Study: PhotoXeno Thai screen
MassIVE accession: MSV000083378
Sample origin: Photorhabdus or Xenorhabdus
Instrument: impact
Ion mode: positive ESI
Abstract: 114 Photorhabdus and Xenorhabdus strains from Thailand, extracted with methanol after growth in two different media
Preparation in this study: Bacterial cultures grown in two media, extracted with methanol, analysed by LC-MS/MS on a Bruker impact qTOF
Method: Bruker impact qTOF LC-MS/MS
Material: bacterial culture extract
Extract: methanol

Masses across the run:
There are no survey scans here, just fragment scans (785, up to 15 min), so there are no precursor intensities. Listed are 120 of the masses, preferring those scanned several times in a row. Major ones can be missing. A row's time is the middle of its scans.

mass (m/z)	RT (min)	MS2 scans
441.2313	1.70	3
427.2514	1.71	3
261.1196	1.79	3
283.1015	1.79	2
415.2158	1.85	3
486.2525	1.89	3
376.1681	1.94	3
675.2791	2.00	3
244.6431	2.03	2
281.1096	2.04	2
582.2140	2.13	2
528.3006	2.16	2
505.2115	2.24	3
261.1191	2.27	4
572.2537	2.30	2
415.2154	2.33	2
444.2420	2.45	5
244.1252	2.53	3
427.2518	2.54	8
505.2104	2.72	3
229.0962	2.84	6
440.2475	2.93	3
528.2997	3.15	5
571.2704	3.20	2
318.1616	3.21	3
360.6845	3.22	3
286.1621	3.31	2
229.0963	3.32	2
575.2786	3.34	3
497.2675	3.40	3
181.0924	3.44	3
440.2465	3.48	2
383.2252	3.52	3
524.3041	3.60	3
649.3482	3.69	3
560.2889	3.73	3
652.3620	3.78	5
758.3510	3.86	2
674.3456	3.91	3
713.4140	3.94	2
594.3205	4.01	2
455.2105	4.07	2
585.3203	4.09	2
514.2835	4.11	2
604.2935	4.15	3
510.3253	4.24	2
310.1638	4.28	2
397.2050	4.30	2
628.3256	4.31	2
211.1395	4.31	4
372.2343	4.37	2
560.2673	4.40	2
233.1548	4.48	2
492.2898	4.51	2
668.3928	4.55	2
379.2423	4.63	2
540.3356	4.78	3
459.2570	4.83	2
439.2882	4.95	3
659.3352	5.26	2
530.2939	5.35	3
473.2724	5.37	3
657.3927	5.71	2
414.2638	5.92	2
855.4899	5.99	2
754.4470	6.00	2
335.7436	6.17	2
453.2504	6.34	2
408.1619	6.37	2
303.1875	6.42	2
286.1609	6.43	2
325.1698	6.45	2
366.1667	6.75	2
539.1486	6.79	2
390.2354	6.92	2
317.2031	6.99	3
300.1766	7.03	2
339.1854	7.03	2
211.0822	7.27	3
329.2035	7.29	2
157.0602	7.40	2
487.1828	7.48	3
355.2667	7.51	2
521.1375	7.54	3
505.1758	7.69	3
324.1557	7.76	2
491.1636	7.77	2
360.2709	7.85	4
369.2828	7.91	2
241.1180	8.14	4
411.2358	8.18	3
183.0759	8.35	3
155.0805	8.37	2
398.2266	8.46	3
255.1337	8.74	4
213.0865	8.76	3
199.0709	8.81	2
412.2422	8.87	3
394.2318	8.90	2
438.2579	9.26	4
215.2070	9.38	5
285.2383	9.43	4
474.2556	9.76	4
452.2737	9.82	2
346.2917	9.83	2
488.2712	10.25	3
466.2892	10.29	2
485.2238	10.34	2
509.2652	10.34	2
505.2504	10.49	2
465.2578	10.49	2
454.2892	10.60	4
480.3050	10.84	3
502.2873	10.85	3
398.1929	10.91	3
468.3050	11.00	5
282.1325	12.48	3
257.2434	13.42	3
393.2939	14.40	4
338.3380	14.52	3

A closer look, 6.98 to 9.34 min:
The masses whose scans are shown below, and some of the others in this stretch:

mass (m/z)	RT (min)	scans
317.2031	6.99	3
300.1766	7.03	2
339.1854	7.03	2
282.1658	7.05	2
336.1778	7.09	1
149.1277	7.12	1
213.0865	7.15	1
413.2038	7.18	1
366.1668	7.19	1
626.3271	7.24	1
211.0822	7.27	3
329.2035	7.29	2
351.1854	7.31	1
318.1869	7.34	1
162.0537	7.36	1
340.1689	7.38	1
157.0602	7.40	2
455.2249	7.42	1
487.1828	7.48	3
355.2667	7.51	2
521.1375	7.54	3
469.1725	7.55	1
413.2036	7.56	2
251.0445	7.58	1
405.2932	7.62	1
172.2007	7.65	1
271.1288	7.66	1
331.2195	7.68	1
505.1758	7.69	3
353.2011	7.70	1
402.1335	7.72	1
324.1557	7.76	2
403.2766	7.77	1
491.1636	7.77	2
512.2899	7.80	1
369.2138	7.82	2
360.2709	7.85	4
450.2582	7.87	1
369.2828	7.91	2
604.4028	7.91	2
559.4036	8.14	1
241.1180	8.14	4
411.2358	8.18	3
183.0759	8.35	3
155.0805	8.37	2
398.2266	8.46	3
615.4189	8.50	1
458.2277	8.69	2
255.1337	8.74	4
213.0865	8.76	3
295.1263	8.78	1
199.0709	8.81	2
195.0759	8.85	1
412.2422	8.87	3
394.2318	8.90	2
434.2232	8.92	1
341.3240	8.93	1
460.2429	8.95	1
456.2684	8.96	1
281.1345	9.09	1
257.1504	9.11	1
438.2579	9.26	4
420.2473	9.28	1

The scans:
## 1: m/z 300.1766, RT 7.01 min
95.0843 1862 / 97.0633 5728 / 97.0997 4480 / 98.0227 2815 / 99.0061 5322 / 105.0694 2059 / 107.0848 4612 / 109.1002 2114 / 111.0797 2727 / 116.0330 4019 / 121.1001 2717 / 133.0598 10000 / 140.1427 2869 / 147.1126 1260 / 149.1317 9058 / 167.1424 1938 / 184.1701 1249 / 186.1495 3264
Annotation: Mass differences fit C8H13NO5 to 97.0997. Low-mass fragments fit 140.1427 C9H18N+, 116.0330 C4H6NO3+, 97.0997 C7H13+. Formula: undetermined. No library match.

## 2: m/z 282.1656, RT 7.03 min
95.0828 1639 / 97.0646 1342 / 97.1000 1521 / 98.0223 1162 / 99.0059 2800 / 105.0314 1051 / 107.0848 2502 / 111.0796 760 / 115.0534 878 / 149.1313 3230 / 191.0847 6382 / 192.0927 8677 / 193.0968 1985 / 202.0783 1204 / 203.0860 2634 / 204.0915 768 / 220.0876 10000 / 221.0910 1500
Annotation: Tentative composition C13H25NNaO4+. Another ion of the same compound would help confirm this.

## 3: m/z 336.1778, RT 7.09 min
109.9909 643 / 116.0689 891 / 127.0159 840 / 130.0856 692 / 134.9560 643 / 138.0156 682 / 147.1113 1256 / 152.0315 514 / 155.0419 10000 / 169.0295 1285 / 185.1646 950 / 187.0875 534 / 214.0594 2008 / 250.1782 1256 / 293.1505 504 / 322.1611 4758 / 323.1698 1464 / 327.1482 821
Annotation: Mass differences fit C3H2O3 to 250.1782. Low-mass fragments fit 116.0689 C5H10NO2+. Formula: undetermined. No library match.

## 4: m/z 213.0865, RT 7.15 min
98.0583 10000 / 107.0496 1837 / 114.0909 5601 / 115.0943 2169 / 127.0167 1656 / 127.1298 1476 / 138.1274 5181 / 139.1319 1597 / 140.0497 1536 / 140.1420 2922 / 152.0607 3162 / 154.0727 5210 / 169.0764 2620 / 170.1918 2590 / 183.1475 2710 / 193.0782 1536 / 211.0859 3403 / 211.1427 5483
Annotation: Formula: undetermined. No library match.

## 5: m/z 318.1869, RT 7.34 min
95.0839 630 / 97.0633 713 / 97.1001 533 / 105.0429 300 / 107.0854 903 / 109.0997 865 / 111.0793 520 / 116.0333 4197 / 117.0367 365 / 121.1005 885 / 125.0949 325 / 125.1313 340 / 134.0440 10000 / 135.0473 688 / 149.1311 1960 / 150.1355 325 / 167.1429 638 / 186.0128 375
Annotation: C15H28NO6+; most likely C15H27NO6 as [M+H]+. No structure assigned. Class: Carboxylic acids and derivatives.
Assigned peaks:
  95.0839 = C7H11+
  97.0633 = C6H9O+
  97.1001 = C7H13+
  107.0854 = C8H11+
  109.0997 = C8H13+
  111.0793 = C7H11O+
  116.0333 = C4H6NO3+
  121.1005 = C9H13+
  134.0440 = C4H8NO4+
  149.1311 = C11H17+
  167.1429 = C11H19O+
Candidates for C15H27NO6 [M+H]+, with the chance of each:
  3-hydroxyundecanoyl aspartic acid, CCCCCCCCC(O)CC(=O)NC(CC(=O)O)C(=O)O (in silico), p=0.19
  not listed, p=0.81

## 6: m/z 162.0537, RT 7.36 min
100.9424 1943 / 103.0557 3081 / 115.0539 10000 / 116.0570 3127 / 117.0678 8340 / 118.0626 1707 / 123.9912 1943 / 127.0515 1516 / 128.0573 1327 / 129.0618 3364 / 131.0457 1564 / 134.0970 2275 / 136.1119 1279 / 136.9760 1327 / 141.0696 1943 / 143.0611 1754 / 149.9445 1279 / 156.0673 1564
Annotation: Tentative composition C9H8NO2+. Much of the strong signal is not assigned to this ion.

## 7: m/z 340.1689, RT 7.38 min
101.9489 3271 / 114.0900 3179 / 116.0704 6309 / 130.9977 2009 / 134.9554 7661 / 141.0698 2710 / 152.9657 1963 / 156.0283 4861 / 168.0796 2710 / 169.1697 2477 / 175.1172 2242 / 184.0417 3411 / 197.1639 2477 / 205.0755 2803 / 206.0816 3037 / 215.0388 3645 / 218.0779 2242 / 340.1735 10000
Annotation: Elutes with scan 5, and the two masses fit one molecule, C15H27NO6, as [M+H]+ there and [M+Na]+ here. That would make the ion C15H27NNaO6+.

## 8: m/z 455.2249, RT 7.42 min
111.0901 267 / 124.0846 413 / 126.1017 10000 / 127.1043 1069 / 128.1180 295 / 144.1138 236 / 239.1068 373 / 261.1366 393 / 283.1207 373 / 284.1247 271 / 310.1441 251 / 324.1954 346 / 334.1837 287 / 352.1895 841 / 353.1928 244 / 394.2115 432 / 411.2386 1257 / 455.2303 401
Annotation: Mass differences fit CO2 to 411.2386. Tentative formulas, best first: C24H31N4O5+, score 0.08. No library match.

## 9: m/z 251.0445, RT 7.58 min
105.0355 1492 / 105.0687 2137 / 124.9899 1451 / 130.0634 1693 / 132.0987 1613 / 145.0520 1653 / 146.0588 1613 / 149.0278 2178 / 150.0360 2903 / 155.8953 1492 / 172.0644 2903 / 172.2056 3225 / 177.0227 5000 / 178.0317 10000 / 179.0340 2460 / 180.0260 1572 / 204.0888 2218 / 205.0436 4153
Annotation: Formula: undetermined. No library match.

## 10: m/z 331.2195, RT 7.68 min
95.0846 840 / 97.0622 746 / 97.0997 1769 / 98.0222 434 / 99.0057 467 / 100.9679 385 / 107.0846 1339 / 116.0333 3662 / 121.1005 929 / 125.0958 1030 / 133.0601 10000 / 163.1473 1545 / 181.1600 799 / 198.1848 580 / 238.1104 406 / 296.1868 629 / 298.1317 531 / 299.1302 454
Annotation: C16H31N2O5+; most likely C16H30N2O5 as [M+H]+. No structure assigned. Class: Carboxylic acids and derivatives.
Assigned peaks:
  95.0846 = C7H11+
  97.0997 = C7H13+
  98.0222 = C4H4NO2+
  99.0057 = C4H3O3+
  107.0846 = C8H11+
  116.0333 = C4H6NO3+
  121.1005 = C9H13+
  125.0958 = C8H13O+
  133.0601 = C4H9N2O3+
  163.1473 = C12H19+
  198.1848 = C12H24NO+
  296.1868 = C16H26NO4+ (loss of H2O + NH3)

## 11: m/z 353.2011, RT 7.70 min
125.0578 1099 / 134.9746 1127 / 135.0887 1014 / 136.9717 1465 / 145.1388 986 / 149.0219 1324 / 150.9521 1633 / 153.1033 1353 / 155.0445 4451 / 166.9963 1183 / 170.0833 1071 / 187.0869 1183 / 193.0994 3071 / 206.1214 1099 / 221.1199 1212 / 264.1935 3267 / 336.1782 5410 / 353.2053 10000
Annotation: Comes out with scan 10, and together they fit one molecule, C16H30N2O5, as [M+H]+ there and [M+Na]+ here. The ion is then C16H30N2NaO5+.
Assigned peaks:
  135.0887 = C6H12N2Na+
  153.1033 = C8H13N2O+
  187.0869 = C11H11N2O+
  336.1782 = C16H27NNaO5+ (loss of NH3)
  353.2053 = C16H30N2NaO5+ (precursor)

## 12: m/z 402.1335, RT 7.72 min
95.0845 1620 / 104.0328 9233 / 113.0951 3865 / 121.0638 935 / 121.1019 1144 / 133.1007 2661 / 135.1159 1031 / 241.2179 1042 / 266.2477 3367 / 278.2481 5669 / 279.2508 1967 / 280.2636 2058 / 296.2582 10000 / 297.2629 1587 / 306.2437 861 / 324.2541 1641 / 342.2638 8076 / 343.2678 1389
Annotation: Low-mass fragments fit 121.1019 C9H13+, 104.0328 C3H6NO3+. Formula: undetermined. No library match.

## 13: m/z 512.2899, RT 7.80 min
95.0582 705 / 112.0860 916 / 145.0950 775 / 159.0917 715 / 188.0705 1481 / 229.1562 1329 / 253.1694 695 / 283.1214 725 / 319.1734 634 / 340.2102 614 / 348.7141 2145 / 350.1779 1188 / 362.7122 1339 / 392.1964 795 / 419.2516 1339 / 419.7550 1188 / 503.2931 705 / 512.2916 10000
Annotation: Low-mass fragments fit 145.0950 C6H13N2O2+. Formula: undetermined. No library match.

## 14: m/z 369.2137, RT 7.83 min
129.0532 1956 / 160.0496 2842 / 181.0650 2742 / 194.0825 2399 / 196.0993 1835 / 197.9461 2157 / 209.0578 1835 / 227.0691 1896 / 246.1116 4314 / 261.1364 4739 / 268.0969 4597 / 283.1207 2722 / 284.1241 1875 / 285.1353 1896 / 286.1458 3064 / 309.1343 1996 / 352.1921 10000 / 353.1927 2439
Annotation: Tentative composition C22H29N2O3+.
Assigned peaks:
  129.0532 = C6H9O3+
  181.0650 = C13H9O+
  209.0578 = C14H9O2+
  227.0691 = C14H11O3+
  246.1116 = C14H16NO3+
  268.0969 = C16H14NO3+
  284.1241 = C17H18NO3+ (loss of C5H11N)
  285.1353 = C20H17N2+
  352.1921 = C22H26NO3+ (loss of NH3)
Candidates for C22H25NO3 [M+NH4]+, with the chance of each:
  Tamibarotene, CC1(C)CCC(C)(C)c2cc(NC(=O)c3ccc(C(=O)O)cc3)ccc21, p=0.26
  not listed, p=0.74

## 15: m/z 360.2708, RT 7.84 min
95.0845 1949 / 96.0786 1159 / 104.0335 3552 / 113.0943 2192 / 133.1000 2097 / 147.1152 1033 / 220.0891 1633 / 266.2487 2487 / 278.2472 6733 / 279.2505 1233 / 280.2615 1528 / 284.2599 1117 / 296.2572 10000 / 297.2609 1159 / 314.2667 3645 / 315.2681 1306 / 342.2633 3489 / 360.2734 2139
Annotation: C19H38NO5+; most likely C19H37NO5 as [M+H]+. No structure assigned.
Assigned peaks:
  95.0845 = C7H11+
  96.0786 = C6H10N+
  104.0335 = C3H6NO3+
  113.0943 = C7H13O+
  133.1000 = C10H13+
  147.1152 = C11H15+
  266.2487 = C17H32NO+ (loss of C2H6O4)
  278.2472 = C18H32NO+
  280.2615 = C18H34NO+ (loss of CH4O4)
  284.2599 = C17H34NO2+ (loss of C2H4O3)
  296.2572 = C18H34NO2+ (loss of CH2O2 + H2O)
  314.2667 = C18H36NO3+ (loss of CH2O2)
  342.2633 = C19H36NO4+ (loss of H2O)
  360.2734 = C19H38NO5+ (precursor)
Candidates for C19H37NO5 [M+H]+, with the chance of each:
  2-amino-3-hydroxy-2-(hydroxymethyl)-12-oxooctadecanoic acid, CCCCCCC(=O)CCCCCCCCC(O)C(N)(CO)C(=O)O, p=0.25
  not listed, p=0.75

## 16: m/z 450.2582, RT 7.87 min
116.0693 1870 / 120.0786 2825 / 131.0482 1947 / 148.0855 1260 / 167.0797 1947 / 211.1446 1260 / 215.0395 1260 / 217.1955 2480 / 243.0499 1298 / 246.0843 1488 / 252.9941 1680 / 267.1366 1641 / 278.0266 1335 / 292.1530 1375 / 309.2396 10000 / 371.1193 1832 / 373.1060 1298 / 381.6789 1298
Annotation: LPE 16:2, C21H40NO7P, [M+H]+; lysophosphatidylethanolamine by its class-specific fragments.
Assigned peaks:
  116.0693 = C5H10NO2+
  131.0482 = C9H7O+
  217.1955 = C16H25+
  267.1366 = C11H24O5P+
  309.2396 = C19H33O3+

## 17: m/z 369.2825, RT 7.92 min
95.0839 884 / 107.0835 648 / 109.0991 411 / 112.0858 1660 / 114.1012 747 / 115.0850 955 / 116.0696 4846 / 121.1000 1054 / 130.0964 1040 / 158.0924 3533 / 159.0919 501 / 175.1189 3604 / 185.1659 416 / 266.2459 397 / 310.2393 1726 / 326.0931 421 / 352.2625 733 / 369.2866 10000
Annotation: C19H37N4O3+; most likely C19H36N4O3 as [M+H]+. No structure assigned. Class: Carboxylic acids and derivatives.
Assigned peaks:
  95.0839 = C7H11+
  107.0835 = C8H11+
  109.0991 = C8H13+
  112.0858 = C5H10N3+
  114.1012 = C5H12N3+
  115.0850 = C5H11N2O+
  116.0696 = C5H10NO2+
  121.1000 = C9H13+
  130.0964 = C5H12N3O+
  158.0924 = C6H12N3O2+
  159.0919 = C10H11N2+
  175.1189 = C6H15N4O2+
  185.1659 = C10H21N2O+
  266.2459 = C17H32NO+
  310.2393 = C18H32NO3+ (loss of CH5N3)
  369.2866 = C19H37N4O3+ (precursor)

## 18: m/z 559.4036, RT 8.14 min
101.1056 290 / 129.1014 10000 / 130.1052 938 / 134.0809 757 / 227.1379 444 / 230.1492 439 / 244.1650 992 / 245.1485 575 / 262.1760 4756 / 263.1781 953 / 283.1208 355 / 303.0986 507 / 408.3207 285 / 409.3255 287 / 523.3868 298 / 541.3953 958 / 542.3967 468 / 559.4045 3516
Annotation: Tentative formulas, best first: C28H55N4O7+, score 0.18; C33H55N2O5+, score 0.13. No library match.

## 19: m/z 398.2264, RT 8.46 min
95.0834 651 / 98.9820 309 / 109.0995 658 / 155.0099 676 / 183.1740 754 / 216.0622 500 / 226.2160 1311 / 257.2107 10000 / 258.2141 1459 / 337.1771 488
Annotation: lysophosphatidylethanolamine; LPE 12:0; C17H36NO7P; [M+H]+.
Assigned peaks:
  95.0834 = C7H11+
  109.0995 = C8H13+
  155.0099 = C3H8O5P+
  183.1740 = C12H23O+
  226.2160 = C14H28NO+
  257.2107 = C15H29O3+
  337.1771 = C15H30O6P+ (loss of C2H7NO)

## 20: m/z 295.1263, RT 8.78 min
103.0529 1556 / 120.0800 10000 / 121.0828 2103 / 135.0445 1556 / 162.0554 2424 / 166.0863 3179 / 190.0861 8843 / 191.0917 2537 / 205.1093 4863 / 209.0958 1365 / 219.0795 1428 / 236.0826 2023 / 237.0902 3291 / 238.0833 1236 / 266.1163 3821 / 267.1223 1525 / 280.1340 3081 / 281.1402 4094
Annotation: C14H19N2O5+; most likely C14H18N2O5 as [M+H]+. No structure assigned. Class: Carboxylic acids and derivatives.
Assigned peaks:
  103.0529 = C8H7+
  135.0445 = C8H7O2+
  162.0554 = C9H8NO2+
  166.0863 = C9H12NO2+
  190.0861 = C11H12NO2+

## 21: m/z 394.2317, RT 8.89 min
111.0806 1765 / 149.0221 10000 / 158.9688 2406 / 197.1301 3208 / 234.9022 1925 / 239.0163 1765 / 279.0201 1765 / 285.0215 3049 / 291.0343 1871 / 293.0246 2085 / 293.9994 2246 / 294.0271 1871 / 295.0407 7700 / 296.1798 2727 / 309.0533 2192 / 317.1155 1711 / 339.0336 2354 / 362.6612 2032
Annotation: Tentative composition C18H37NO6P+. Another ion of the same compound would help confirm this. Much of the strong signal is not assigned to this ion.

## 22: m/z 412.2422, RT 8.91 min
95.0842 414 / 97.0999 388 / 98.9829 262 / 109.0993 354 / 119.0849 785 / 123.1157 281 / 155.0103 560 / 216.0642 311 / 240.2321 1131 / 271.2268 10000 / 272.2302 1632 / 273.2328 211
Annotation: [M+H]+ of LPE 13:0, C18H38NO7P (rule-based lipid annotation).
Assigned peaks:
  95.0842 = C7H11+
  119.0849 = C9H11+
  240.2321 = C15H30NO+
  271.2268 = C16H31O3+

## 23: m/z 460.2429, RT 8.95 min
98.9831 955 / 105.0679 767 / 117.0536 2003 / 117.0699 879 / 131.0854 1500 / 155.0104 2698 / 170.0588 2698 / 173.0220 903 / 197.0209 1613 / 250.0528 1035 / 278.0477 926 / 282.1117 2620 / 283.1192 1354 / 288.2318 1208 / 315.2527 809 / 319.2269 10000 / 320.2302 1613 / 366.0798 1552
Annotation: lysophosphatidylethanolamine; LPE 17:4; C22H38NO7P; [M+H]+.
Assigned peaks:
  98.9831 = H4O4P+
  105.0679 = C8H9+
  117.0536 = C5H9O3+
  117.0699 = C9H9+
  131.0854 = C10H11+
  170.0588 = C11H8NO+
  282.1117 = C10H21NO6P+
  288.2318 = C19H30NO+
  315.2527 = C18H35O4+
  319.2269 = C20H31O3+

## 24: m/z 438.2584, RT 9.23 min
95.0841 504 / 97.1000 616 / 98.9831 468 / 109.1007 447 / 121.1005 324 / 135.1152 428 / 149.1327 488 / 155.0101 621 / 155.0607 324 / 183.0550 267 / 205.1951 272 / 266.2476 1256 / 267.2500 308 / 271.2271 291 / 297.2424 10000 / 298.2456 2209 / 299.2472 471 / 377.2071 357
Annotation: Level 3: LPE 15:1 | C20H40NO7P | [M+H]+.
Assigned peaks:
  95.0841 = C7H11+
  97.1000 = C7H13+
  98.9831 = H4O4P+
  109.1007 = C8H13+
  135.1152 = C10H15+
  149.1327 = C11H17+
  266.2476 = C17H32NO+
  297.2424 = C18H33O3+

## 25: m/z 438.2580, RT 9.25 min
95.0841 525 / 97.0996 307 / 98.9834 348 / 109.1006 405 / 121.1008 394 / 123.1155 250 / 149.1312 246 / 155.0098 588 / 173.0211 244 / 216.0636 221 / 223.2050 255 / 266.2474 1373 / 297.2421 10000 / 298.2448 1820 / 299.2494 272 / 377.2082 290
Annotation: Fragments are those of a lysophosphatidylethanolamine. Mass fits LPE 15:1, C20H40NO7P, as [M+H]+.
Assigned peaks:
  95.0841 = C7H11+
  109.1006 = C8H13+
  155.0098 = C3H8O5P+
  266.2474 = C17H32NO+
  297.2421 = C18H33O3+

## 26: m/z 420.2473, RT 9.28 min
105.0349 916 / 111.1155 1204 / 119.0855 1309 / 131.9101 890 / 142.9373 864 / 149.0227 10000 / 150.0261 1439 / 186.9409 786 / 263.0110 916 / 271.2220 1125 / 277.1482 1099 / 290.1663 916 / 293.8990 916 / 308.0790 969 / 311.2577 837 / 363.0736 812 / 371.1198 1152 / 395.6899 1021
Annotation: A weak lead: LPE 15:1, C20H40NO7P, [M+H-H2O]+. Another ion of the same compound would help confirm this.
Assigned peaks:
  111.1155 = C8H15+
  119.0855 = C9H11+
  149.0227 = C8H5O3+
  271.2220 = C16H31O3+
  311.2577 = C19H35O3+

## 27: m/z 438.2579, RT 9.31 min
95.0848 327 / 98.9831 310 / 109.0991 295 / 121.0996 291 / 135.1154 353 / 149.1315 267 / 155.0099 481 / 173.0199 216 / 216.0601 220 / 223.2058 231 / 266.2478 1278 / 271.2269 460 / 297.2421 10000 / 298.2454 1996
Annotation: [M+H]+ of LPE 15:1, C20H40NO7P (rule-based lipid annotation).
Assigned peaks:
  155.0099 = C3H8O5P+
  266.2478 = C17H32NO+
  271.2269 = C16H31O3+
  297.2421 = C18H33O3+

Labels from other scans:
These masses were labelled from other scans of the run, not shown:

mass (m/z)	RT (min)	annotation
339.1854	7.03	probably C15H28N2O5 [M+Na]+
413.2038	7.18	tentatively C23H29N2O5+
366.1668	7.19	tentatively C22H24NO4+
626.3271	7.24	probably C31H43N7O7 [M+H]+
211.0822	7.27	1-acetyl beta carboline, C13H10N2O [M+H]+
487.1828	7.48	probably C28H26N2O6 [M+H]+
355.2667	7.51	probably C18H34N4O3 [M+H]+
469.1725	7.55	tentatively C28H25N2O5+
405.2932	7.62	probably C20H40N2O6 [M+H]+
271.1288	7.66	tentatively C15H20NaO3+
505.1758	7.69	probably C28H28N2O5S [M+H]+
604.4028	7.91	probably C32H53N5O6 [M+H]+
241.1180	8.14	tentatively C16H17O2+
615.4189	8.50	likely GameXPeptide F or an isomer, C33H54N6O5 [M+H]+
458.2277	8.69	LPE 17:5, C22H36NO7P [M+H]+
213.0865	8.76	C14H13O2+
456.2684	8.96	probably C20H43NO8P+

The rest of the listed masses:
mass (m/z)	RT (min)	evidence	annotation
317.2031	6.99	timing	probably [M+H]+ of the molecule that gives 339.1854 (C15H28N2O5)
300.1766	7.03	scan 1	unassigned
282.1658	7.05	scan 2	tentatively C13H25NNaO4+
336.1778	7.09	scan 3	unassigned
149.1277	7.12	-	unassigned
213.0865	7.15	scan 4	unassigned
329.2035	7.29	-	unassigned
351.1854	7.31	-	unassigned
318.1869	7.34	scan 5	probably C15H27NO6 [M+H]+
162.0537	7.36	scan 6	tentatively C9H8NO2+ (the spectrum may be mixed)
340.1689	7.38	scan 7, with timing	probably [M+Na]+ of the molecule that gives 318.1869 (C15H27NO6)
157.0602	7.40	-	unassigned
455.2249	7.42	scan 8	unassigned
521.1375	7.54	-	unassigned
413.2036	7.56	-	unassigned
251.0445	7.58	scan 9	unassigned
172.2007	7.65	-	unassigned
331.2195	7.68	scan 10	probably C16H30N2O5 [M+H]+
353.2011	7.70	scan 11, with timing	probably [M+Na]+ of the molecule that gives 331.2195 (C16H30N2O5)
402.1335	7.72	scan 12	unassigned
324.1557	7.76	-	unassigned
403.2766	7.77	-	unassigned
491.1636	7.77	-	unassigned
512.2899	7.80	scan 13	unassigned
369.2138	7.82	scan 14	tentatively C22H29N2O3+
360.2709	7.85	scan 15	probably C19H37NO5 [M+H]+
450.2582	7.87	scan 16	LPE 16:2, C21H40NO7P [M+H]+
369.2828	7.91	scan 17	probably C19H36N4O3 [M+H]+
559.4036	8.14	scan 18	unassigned
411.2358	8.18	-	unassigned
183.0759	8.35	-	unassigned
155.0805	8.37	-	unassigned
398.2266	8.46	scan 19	LPE 12:0, C17H36NO7P [M+H]+
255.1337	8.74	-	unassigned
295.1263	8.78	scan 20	probably C14H18N2O5 [M+H]+
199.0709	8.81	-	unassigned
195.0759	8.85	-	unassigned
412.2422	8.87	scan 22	LPE 13:0, C18H38NO7P [M+H]+
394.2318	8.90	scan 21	tentatively C18H37NO6P+ (the spectrum may be mixed)
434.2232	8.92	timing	probably [M+Na]+ of the molecule that gives 412.2422 (LPE 13:0)
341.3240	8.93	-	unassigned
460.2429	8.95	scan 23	LPE 17:4, C22H38NO7P [M+H]+
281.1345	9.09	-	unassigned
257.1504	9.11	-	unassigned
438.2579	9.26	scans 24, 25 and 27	LPE 15:1, C20H40NO7P [M+H]+
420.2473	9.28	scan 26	tentatively LPE 15:1, C20H40NO7P [M+H-H2O]+

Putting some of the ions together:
- At 7.03 min, 2 masses probably come from one molecule, C15H28N2O5: 339.1854 [M+Na]+ and 317.2031 [M+H]+.
- At 7.34 min, 2 masses probably come from one molecule, C15H27NO6: 318.1869 [M+H]+ and 340.1689 [M+Na]+.
- At 7.68 min, 2 masses probably come from one molecule, C16H30N2O5: 331.2195 [M+H]+ and 353.2011 [M+Na]+.
- At 8.87 min, 2 masses probably come from one molecule, LPE 13:0 (C18H38NO7P): 412.2422 [M+H]+ and 434.2232 [M+Na]+.